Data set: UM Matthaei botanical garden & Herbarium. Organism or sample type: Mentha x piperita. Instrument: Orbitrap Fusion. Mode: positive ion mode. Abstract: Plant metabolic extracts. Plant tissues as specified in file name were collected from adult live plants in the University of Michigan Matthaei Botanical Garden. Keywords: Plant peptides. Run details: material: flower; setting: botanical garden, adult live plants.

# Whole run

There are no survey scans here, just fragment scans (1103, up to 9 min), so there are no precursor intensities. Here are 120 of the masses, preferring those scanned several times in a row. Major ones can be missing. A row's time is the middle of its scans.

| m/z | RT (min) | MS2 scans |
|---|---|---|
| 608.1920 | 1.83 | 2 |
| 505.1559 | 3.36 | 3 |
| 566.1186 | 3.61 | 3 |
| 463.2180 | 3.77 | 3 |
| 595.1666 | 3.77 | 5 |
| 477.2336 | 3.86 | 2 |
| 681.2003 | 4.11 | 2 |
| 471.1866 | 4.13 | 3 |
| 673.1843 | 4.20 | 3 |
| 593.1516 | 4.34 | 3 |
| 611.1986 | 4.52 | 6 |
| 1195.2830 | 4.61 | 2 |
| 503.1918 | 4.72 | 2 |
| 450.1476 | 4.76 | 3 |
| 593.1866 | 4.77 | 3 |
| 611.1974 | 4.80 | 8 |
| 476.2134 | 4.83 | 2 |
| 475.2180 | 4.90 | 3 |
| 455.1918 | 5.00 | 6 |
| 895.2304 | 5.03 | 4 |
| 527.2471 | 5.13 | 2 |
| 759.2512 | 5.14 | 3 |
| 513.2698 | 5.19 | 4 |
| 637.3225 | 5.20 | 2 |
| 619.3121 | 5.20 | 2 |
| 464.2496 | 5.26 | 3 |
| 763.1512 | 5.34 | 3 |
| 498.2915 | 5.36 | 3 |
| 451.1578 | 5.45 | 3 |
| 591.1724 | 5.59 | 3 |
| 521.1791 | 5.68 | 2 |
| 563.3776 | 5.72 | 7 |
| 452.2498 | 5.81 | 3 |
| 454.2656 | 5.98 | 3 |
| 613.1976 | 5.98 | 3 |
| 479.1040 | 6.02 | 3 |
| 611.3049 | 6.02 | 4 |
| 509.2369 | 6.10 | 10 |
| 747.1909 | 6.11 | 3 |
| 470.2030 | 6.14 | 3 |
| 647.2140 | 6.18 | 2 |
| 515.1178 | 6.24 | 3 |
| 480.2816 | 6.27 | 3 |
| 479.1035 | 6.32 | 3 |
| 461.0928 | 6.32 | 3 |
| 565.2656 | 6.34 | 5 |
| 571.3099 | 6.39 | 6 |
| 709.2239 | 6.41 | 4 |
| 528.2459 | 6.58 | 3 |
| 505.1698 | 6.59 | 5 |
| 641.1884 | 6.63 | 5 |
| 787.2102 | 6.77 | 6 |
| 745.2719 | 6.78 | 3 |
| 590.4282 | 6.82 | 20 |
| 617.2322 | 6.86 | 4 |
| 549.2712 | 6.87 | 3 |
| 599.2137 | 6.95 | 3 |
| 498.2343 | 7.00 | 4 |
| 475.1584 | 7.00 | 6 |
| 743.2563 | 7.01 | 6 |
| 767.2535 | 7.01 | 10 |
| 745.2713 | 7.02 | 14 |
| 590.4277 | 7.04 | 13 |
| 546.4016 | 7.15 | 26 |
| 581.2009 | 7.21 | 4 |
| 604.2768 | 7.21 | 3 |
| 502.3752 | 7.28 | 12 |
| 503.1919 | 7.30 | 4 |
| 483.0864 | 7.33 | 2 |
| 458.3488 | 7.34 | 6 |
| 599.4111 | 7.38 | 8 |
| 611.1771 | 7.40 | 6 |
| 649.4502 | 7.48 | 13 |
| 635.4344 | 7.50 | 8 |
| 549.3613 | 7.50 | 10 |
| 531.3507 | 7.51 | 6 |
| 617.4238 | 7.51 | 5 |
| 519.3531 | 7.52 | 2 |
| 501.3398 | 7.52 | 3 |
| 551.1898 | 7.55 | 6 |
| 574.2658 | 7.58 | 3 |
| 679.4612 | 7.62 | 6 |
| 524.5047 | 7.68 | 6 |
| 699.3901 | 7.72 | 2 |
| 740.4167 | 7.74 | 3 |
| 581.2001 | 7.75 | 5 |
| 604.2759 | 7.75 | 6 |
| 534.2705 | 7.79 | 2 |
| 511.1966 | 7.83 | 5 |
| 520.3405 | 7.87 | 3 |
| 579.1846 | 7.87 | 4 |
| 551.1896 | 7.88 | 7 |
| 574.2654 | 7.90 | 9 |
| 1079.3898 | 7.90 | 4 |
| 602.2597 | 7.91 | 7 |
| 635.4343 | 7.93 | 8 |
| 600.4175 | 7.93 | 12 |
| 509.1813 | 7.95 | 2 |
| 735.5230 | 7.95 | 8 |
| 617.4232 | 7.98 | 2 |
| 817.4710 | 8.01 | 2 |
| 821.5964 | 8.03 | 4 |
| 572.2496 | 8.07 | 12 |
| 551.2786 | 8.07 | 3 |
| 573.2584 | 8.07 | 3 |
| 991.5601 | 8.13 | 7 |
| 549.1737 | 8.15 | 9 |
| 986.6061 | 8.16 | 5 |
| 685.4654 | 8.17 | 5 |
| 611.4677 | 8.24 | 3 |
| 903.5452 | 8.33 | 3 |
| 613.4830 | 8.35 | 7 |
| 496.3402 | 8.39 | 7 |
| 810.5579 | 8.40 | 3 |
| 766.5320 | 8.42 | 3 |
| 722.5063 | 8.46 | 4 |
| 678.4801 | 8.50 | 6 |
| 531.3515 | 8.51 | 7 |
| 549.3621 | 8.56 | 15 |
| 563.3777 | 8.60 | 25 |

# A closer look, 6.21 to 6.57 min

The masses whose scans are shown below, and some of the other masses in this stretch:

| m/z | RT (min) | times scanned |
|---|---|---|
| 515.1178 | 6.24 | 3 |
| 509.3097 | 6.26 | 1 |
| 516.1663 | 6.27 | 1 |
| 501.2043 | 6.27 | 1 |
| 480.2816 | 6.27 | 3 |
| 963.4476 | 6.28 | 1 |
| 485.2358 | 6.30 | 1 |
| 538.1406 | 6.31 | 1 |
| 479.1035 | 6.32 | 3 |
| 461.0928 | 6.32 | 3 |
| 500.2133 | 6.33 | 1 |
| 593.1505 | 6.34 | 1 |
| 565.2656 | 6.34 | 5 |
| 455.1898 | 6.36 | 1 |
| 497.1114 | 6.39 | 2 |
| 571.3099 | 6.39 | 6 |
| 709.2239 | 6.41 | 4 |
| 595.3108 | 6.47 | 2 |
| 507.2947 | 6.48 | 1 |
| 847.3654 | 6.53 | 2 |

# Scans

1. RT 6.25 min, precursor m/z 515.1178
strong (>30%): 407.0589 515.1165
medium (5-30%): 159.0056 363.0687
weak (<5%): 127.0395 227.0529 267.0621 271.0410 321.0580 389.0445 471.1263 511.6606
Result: Likely formula C23H24O12 ([M+Na]+, ion C23H24NaO12+).
Peaks:
  159.0056 C7H4NaO3+
  363.0687 C15H16NaO9+
  407.0589 C16H16NaO11+
  471.1263 C22H24NaO10+ loss of CO2
  515.1165 C23H24NaO12+ precursor

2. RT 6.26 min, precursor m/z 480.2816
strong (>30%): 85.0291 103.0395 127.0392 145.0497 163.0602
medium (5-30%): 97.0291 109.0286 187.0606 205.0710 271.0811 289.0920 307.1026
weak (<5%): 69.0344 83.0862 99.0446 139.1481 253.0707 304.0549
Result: Likely formula C22H38O10 ([M+NH4]+, ion C22H42NO10+).
Peaks:
  85.0291 C4H5O2+
  97.0291 C5H5O2+
  103.0395 C4H7O3+
  109.0286 C6H5O2+
  127.0392 C6H7O3+
  145.0497 C6H9O4+
  163.0602 C6H11O5+
  187.0606 C8H11O5+
  205.0710 C8H13O6+
  307.1026 C12H19O9+

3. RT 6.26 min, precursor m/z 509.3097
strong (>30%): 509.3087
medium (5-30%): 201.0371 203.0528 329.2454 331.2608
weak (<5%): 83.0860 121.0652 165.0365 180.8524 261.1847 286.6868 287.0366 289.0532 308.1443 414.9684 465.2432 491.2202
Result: Likely formula C26H46O8 ([M+Na]+, ion C26H46NaO8+). Class: Prenol lipids.
Peaks:
  201.0371 C6H10NaO6+
  203.0528 C6H12NaO6+
  329.2454 C20H34NaO2+
  331.2608 C20H36NaO2+
  509.3087 C26H46NaO8+ precursor

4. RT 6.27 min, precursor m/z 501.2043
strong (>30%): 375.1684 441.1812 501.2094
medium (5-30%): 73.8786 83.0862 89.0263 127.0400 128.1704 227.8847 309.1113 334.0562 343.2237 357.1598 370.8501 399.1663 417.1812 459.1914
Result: Small ions: 127.0400 C6H7O3+, 83.0862 C6H11+.

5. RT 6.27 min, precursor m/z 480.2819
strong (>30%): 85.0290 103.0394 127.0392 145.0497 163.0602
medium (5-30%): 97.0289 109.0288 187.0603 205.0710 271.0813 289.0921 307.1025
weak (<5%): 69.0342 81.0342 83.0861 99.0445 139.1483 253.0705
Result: Likely formula C22H38O10 ([M+NH4]+, ion C22H42NO10+).
Peaks:
  83.0861 C6H11+
  85.0290 C4H5O2+
  97.0289 C5H5O2+
  99.0445 C5H7O2+
  103.0394 C4H7O3+
  109.0288 C6H5O2+
  127.0392 C6H7O3+
  145.0497 C6H9O4+
  163.0602 C6H11O5+
  187.0603 C8H11O5+
  205.0710 C8H13O6+
  307.1025 C12H19O9+

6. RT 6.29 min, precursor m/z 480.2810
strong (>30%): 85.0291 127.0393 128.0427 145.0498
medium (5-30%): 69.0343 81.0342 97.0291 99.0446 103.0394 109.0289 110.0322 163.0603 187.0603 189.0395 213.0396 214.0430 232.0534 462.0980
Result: Likely formula C22H38O10 ([M+NH4]+, ion C22H42NO10+).
Peaks:
  69.0343 C4H5O+
  81.0342 C5H5O+
  85.0291 C4H5O2+
  97.0291 C5H5O2+
  99.0446 C5H7O2+
  103.0394 C4H7O3+
  109.0289 C6H5O2+
  127.0393 C6H7O3+
  145.0498 C6H9O4+
  163.0603 C6H11O5+
  187.0603 C8H11O5+
  189.0395 C7H9O6+
  213.0396 C9H9O6+

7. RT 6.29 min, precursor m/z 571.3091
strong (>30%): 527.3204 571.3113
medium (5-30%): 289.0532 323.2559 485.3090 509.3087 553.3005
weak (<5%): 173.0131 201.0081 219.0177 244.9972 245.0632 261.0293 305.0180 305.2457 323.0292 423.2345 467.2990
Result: Likely formula C27H48O11 ([M+Na]+, ion C27H48NaO11+).
Peaks:
  245.0632 C8H14NaO7+
  289.0532 C9H14NaO9+
  305.2457 C18H34NaO2+
  323.2559 C18H36NaO3+
  423.2345 C21H36NaO7+
  485.3090 C24H46NaO8+ loss of C3H2O3
  509.3087 C26H46NaO8+ loss of CH2O3
  527.3204 C26H48NaO9+ loss of CO2
  553.3005 C27H46NaO10+ loss of H2O
  571.3113 C27H48NaO11+ precursor

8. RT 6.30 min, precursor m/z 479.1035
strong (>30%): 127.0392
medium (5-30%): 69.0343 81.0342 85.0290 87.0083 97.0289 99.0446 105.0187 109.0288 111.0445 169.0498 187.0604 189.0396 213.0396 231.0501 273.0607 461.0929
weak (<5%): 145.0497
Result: Tentative composition C18H23O15+.
Peaks:
  69.0343 C4H5O+
  81.0342 C5H5O+
  85.0290 C4H5O2+
  87.0083 C3H3O3+
  97.0289 C5H5O2+
  99.0446 C5H7O2+
  105.0187 C3H5O4+
  109.0288 C6H5O2+
  111.0445 C6H7O2+
  127.0392 C6H7O3+
  145.0497 C6H9O4+
  169.0498 C8H9O4+
  187.0604 C8H11O5+
  189.0396 C7H9O6+
  213.0396 C9H9O6+
  231.0501 C9H11O7+
  273.0607 C11H13O8+
  461.0929 C18H21O14+ loss of H2O

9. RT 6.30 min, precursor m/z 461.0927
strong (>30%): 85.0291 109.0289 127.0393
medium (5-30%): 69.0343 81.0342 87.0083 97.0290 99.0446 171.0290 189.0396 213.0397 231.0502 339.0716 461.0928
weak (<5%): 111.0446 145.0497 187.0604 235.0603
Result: Tentative composition C18H21O14+.
Peaks:
  69.0343 C4H5O+
  81.0342 C5H5O+
  85.0291 C4H5O2+
  87.0083 C3H3O3+
  97.0290 C5H5O2+
  99.0446 C5H7O2+
  109.0289 C6H5O2+
  111.0446 C6H7O2+
  127.0393 C6H7O3+
  145.0497 C6H9O4+
  171.0290 C7H7O5+
  187.0604 C8H11O5+
  189.0396 C7H9O6+
  213.0397 C9H9O6+
  231.0502 C9H11O7+
  235.0603 C12H11O5+
  339.0716 C15H15O9+
  461.0928 C18H21O14+ precursor

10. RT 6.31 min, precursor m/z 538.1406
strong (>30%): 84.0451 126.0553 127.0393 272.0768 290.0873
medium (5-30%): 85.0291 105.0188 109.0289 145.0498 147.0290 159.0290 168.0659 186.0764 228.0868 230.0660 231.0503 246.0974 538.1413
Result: Tentative composition C20H28NO16+.
Peaks:
  84.0451 C4H6NO+
  85.0291 C4H5O2+
  105.0188 C3H5O4+
  109.0289 C6H5O2+
  126.0553 C6H8NO2+
  127.0393 C6H7O3+
  145.0498 C6H9O4+
  147.0290 C5H7O5+
  159.0290 C6H7O5+
  168.0659 C8H10NO3+
  186.0764 C8H12NO4+
  228.0868 C10H14NO5+
  230.0660 C9H12NO6+
  231.0503 C9H11O7+
  246.0974 C10H16NO6+
  272.0768 C11H14NO7+
  290.0873 C11H16NO8+
  538.1413 C20H28NO16+ precursor

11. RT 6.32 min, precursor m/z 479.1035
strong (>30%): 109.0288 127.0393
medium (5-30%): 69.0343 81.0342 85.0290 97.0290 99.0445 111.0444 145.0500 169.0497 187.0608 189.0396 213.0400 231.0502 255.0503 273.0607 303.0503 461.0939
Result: Tentative composition C18H23O15+.
Peaks:
  69.0343 C4H5O+
  81.0342 C5H5O+
  85.0290 C4H5O2+
  97.0290 C5H5O2+
  99.0445 C5H7O2+
  109.0288 C6H5O2+
  111.0444 C6H7O2+
  127.0393 C6H7O3+
  145.0500 C6H9O4+
  169.0497 C8H9O4+
  187.0608 C8H11O5+
  189.0396 C7H9O6+
  213.0400 C9H9O6+
  231.0502 C9H11O7+
  255.0503 C11H11O7+
  273.0607 C11H13O8+
  303.0503 C15H11O7+
  461.0939 C18H21O14+ loss of H2O

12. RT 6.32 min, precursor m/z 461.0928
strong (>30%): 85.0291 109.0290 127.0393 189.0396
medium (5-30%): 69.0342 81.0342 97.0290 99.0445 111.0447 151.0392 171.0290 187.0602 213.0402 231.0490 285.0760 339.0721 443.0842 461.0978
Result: Tentative composition C18H21O14+.
Peaks:
  69.0342 C4H5O+
  81.0342 C5H5O+
  85.0291 C4H5O2+
  97.0290 C5H5O2+
  99.0445 C5H7O2+
  109.0290 C6H5O2+
  111.0447 C6H7O2+
  127.0393 C6H7O3+
  151.0392 C8H7O3+
  171.0290 C7H7O5+
  187.0602 C8H11O5+
  189.0396 C7H9O6+
  213.0402 C9H9O6+
  285.0760 C16H13O5+
  339.0721 C15H15O9+
  443.0842 C18H19O13+ loss of H2O
  461.0978 C18H21O14+ precursor

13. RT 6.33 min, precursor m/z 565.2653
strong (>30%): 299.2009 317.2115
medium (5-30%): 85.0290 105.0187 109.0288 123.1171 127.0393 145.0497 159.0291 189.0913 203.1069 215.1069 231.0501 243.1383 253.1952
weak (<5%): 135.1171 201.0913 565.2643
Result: Likely formula C29H40O11 ([M+H]+, ion C29H41O11+). Class: Prenol lipids.
Peaks:
  85.0290 C4H5O2+
  105.0187 C3H5O4+
  109.0288 C6H5O2+
  123.1171 C9H15+
  127.0393 C6H7O3+
  145.0497 C6H9O4+
  159.0291 C6H7O5+
  189.0913 C12H13O2+
  201.0913 C13H13O2+
  203.1069 C13H15O2+
  215.1069 C14H15O2+
  231.0501 C9H11O7+
  243.1383 C16H19O2+
  253.1952 C19H25+
  299.2009 C20H27O2+
  317.2115 C20H29O3+
  565.2643 C29H41O11+ precursor

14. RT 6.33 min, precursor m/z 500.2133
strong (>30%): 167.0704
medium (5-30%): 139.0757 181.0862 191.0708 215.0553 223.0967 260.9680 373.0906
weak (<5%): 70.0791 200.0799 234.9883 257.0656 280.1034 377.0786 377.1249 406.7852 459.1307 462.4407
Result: Tentative composition C23H34NO11+. This scan alone may not settle the call.
Peaks:
  139.0757 C8H11O2+
  167.0704 C9H11O3+
  181.0862 C10H13O3+
  191.0708 C11H11O3+
  215.0553 C9H11O6+
  223.0967 C12H15O4+

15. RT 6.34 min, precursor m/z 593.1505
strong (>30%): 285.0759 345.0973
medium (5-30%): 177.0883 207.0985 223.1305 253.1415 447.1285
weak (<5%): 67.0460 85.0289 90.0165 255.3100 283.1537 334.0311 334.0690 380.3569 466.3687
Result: Tentative composition C27H29O15+.
Peaks:
  285.0759 C16H13O5+
  345.0973 C18H17O7+
  447.1285 C22H23O10+

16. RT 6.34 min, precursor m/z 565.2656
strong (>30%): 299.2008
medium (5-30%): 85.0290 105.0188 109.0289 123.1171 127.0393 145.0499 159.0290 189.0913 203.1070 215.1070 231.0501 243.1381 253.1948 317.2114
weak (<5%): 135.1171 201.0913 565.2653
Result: Likely formula C29H40O11 ([M+H]+, ion C29H41O11+). Class: Prenol lipids.
Peaks:
  85.0290 C4H5O2+
  105.0188 C3H5O4+
  109.0289 C6H5O2+
  123.1171 C9H15+
  127.0393 C6H7O3+
  145.0499 C6H9O4+
  159.0290 C6H7O5+
  189.0913 C12H13O2+
  201.0913 C13H13O2+
  203.1070 C13H15O2+
  215.1070 C14H15O2+
  231.0501 C9H11O7+
  243.1381 C16H19O2+
  253.1948 C19H25+
  299.2008 C20H27O2+
  317.2114 C20H29O3+
  565.2653 C29H41O11+ precursor

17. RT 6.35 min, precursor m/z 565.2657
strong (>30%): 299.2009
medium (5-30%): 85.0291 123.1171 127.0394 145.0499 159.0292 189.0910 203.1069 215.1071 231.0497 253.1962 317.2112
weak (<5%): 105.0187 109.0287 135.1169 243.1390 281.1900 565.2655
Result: Likely formula C29H40O11 ([M+H]+, ion C29H41O11+). Class: Prenol lipids.
Peaks:
  85.0291 C4H5O2+
  105.0187 C3H5O4+
  123.1171 C9H15+
  127.0394 C6H7O3+
  145.0499 C6H9O4+
  159.0292 C6H7O5+
  189.0910 C12H13O2+
  203.1069 C13H15O2+
  215.1071 C14H15O2+
  231.0497 C9H11O7+
  243.1390 C16H19O2+
  253.1962 C19H25+
  281.1900 C20H25O+
  299.2009 C20H27O2+
  317.2112 C20H29O3+
  565.2655 C29H41O11+ precursor

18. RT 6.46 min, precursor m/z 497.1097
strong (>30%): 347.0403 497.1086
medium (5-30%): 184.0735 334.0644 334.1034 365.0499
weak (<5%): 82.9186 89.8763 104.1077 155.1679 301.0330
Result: Tentative formulas, best first: C21H22N4NaO7S+ 0.09.

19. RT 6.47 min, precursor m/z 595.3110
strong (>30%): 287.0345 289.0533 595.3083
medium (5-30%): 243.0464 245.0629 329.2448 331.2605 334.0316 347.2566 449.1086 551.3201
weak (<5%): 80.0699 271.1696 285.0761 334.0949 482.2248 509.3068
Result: Likely formula C29H48O11 ([M+Na]+, ion C29H48NaO11+). Class: Prenol lipids.
Peaks:
  245.0629 C8H14NaO7+
  289.0533 C9H14NaO9+
  329.2448 C20H34NaO2+
  331.2605 C20H36NaO2+
  347.2566 C20H36NaO3+
  551.3201 C28H48NaO9+ loss of CO2
  595.3083 C29H48NaO11+ precursor

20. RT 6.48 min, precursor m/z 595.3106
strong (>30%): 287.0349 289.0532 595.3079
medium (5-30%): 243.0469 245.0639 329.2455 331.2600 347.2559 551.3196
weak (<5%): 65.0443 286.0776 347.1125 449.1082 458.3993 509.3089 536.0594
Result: Likely formula C29H48O11 ([M+Na]+, ion C29H48NaO11+). Class: Prenol lipids.
Peaks:
  243.0469 C8H12NaO7+
  245.0639 C8H14NaO7+
  289.0532 C9H14NaO9+
  329.2455 C20H34NaO2+
  331.2600 C20H36NaO2+
  347.2559 C20H36NaO3+
  551.3196 C28H48NaO9+ loss of CO2
  595.3079 C29H48NaO11+ precursor

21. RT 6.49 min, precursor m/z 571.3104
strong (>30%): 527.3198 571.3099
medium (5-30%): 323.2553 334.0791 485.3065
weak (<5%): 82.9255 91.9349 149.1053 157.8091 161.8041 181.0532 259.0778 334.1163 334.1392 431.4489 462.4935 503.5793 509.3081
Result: Tentative composition C27H48NaO11+. This scan alone may not settle the call.
Peaks:
  323.2553 C18H36NaO3+
  509.3081 C26H46NaO8+ loss of CH2O3
  527.3198 C26H48NaO9+ loss of CO2
  571.3099 C27H48NaO11+ precursor

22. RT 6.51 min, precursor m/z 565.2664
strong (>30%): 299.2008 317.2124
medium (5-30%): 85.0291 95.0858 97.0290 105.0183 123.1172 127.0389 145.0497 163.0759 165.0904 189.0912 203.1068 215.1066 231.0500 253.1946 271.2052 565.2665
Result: Likely formula C29H40O11 ([M+H]+, ion C29H41O11+). Class: Prenol lipids.
Peaks:
  85.0291 C4H5O2+
  95.0858 C7H11+
  97.0290 C5H5O2+
  105.0183 C3H5O4+
  123.1172 C9H15+
  127.0389 C6H7O3+
  145.0497 C6H9O4+
  163.0759 C10H11O2+
  165.0904 C10H13O2+
  189.0912 C12H13O2+
  203.1068 C13H15O2+
  215.1066 C14H15O2+
  231.0500 C9H11O7+
  253.1946 C19H25+
  271.2052 C19H27O+
  299.2008 C20H27O2+
  317.2124 C20H29O3+
  565.2665 C29H41O11+ precursor

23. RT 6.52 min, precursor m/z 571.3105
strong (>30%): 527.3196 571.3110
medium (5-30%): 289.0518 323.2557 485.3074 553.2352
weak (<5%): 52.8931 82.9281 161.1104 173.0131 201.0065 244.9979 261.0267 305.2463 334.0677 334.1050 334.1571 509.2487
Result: Tentative composition C27H48NaO11+. This scan alone may not settle the call.
Peaks:
  323.2557 C18H36NaO3+
  485.3074 C24H46NaO8+ loss of C3H2O3
  527.3196 C26H48NaO9+ loss of CO2
  571.3110 C27H48NaO11+ precursor

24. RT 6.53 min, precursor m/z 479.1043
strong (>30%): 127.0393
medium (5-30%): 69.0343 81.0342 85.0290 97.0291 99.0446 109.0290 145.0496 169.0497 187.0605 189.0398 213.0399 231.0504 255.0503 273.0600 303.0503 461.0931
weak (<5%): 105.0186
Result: Likely formula C18H22O15 ([M+H]+, ion C18H23O15+).
Peaks:
  69.0343 C4H5O+
  81.0342 C5H5O+
  85.0290 C4H5O2+
  97.0291 C5H5O2+
  99.0446 C5H7O2+
  105.0186 C3H5O4+
  109.0290 C6H5O2+
  127.0393 C6H7O3+
  145.0496 C6H9O4+
  169.0497 C8H9O4+
  187.0605 C8H11O5+
  189.0398 C7H9O6+
  213.0399 C9H9O6+
  231.0504 C9H11O7+
  255.0503 C11H11O7+
  273.0600 C11H13O8+
  303.0503 C15H11O7+
  461.0931 C18H21O14+ loss of H2O

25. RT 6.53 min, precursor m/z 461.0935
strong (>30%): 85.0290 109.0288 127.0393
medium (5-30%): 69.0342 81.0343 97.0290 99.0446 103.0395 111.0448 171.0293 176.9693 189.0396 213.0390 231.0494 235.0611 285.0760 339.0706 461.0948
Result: Comes out with scan 24, and the two masses fit one molecule, C18H22O15, as [M+H]+ there and [M+H-H2O]+ here. The ion is then C18H21O14+.
Peaks:
  69.0342 C4H5O+
  81.0343 C5H5O+
  85.0290 C4H5O2+
  97.0290 C5H5O2+
  99.0446 C5H7O2+
  103.0395 C4H7O3+
  109.0288 C6H5O2+
  111.0448 C6H7O2+
  127.0393 C6H7O3+
  171.0293 C7H7O5+
  189.0396 C7H9O6+
  213.0390 C9H9O6+
  231.0494 C9H11O7+
  235.0611 C12H11O5+
  285.0760 C16H13O5+
  339.0706 C15H15O9+
  461.0948 C18H21O14+ precursor

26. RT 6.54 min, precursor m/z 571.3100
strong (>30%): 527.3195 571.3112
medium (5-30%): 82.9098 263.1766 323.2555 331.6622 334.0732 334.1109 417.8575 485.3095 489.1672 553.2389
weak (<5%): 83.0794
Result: Tentative composition C27H48NaO11+. This scan alone may not settle the call.

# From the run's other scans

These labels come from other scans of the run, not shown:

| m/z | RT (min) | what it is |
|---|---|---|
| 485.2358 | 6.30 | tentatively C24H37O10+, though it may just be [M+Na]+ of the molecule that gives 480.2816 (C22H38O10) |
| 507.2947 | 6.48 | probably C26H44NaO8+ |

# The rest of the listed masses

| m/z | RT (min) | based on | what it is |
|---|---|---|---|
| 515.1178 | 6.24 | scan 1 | probably C23H24O12 [M+Na]+ |
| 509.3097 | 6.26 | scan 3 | probably C26H46O8 [M+Na]+ |
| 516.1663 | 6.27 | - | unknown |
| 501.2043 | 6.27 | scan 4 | unknown |
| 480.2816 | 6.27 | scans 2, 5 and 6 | probably C22H38O10 [M+NH4]+ |
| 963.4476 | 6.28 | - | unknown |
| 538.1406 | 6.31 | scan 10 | tentatively C20H28NO16+ |
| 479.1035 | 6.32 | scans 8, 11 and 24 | probably C18H22O15 [M+H]+ |
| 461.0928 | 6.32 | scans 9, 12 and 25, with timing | probably [M+H-H2O]+ of the molecule that gives 479.1035 (C18H22O15) |
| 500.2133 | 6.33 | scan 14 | tentatively C23H34NO11+ |
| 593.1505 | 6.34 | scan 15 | tentatively C27H29O15+ |
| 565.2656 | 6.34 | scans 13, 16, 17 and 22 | probably C29H40O11 [M+H]+ |
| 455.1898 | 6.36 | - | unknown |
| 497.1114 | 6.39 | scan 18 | unknown |
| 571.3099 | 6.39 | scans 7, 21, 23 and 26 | probably C27H48O11 [M+Na]+ |
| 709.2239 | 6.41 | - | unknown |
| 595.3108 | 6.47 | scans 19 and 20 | probably C29H48O11 [M+Na]+ |
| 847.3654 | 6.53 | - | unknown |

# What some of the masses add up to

- At 6.32 min, 2 masses probably come from one molecule, C18H22O15: 479.1035 [M+H]+ and 461.0928 [M+H-H2O]+.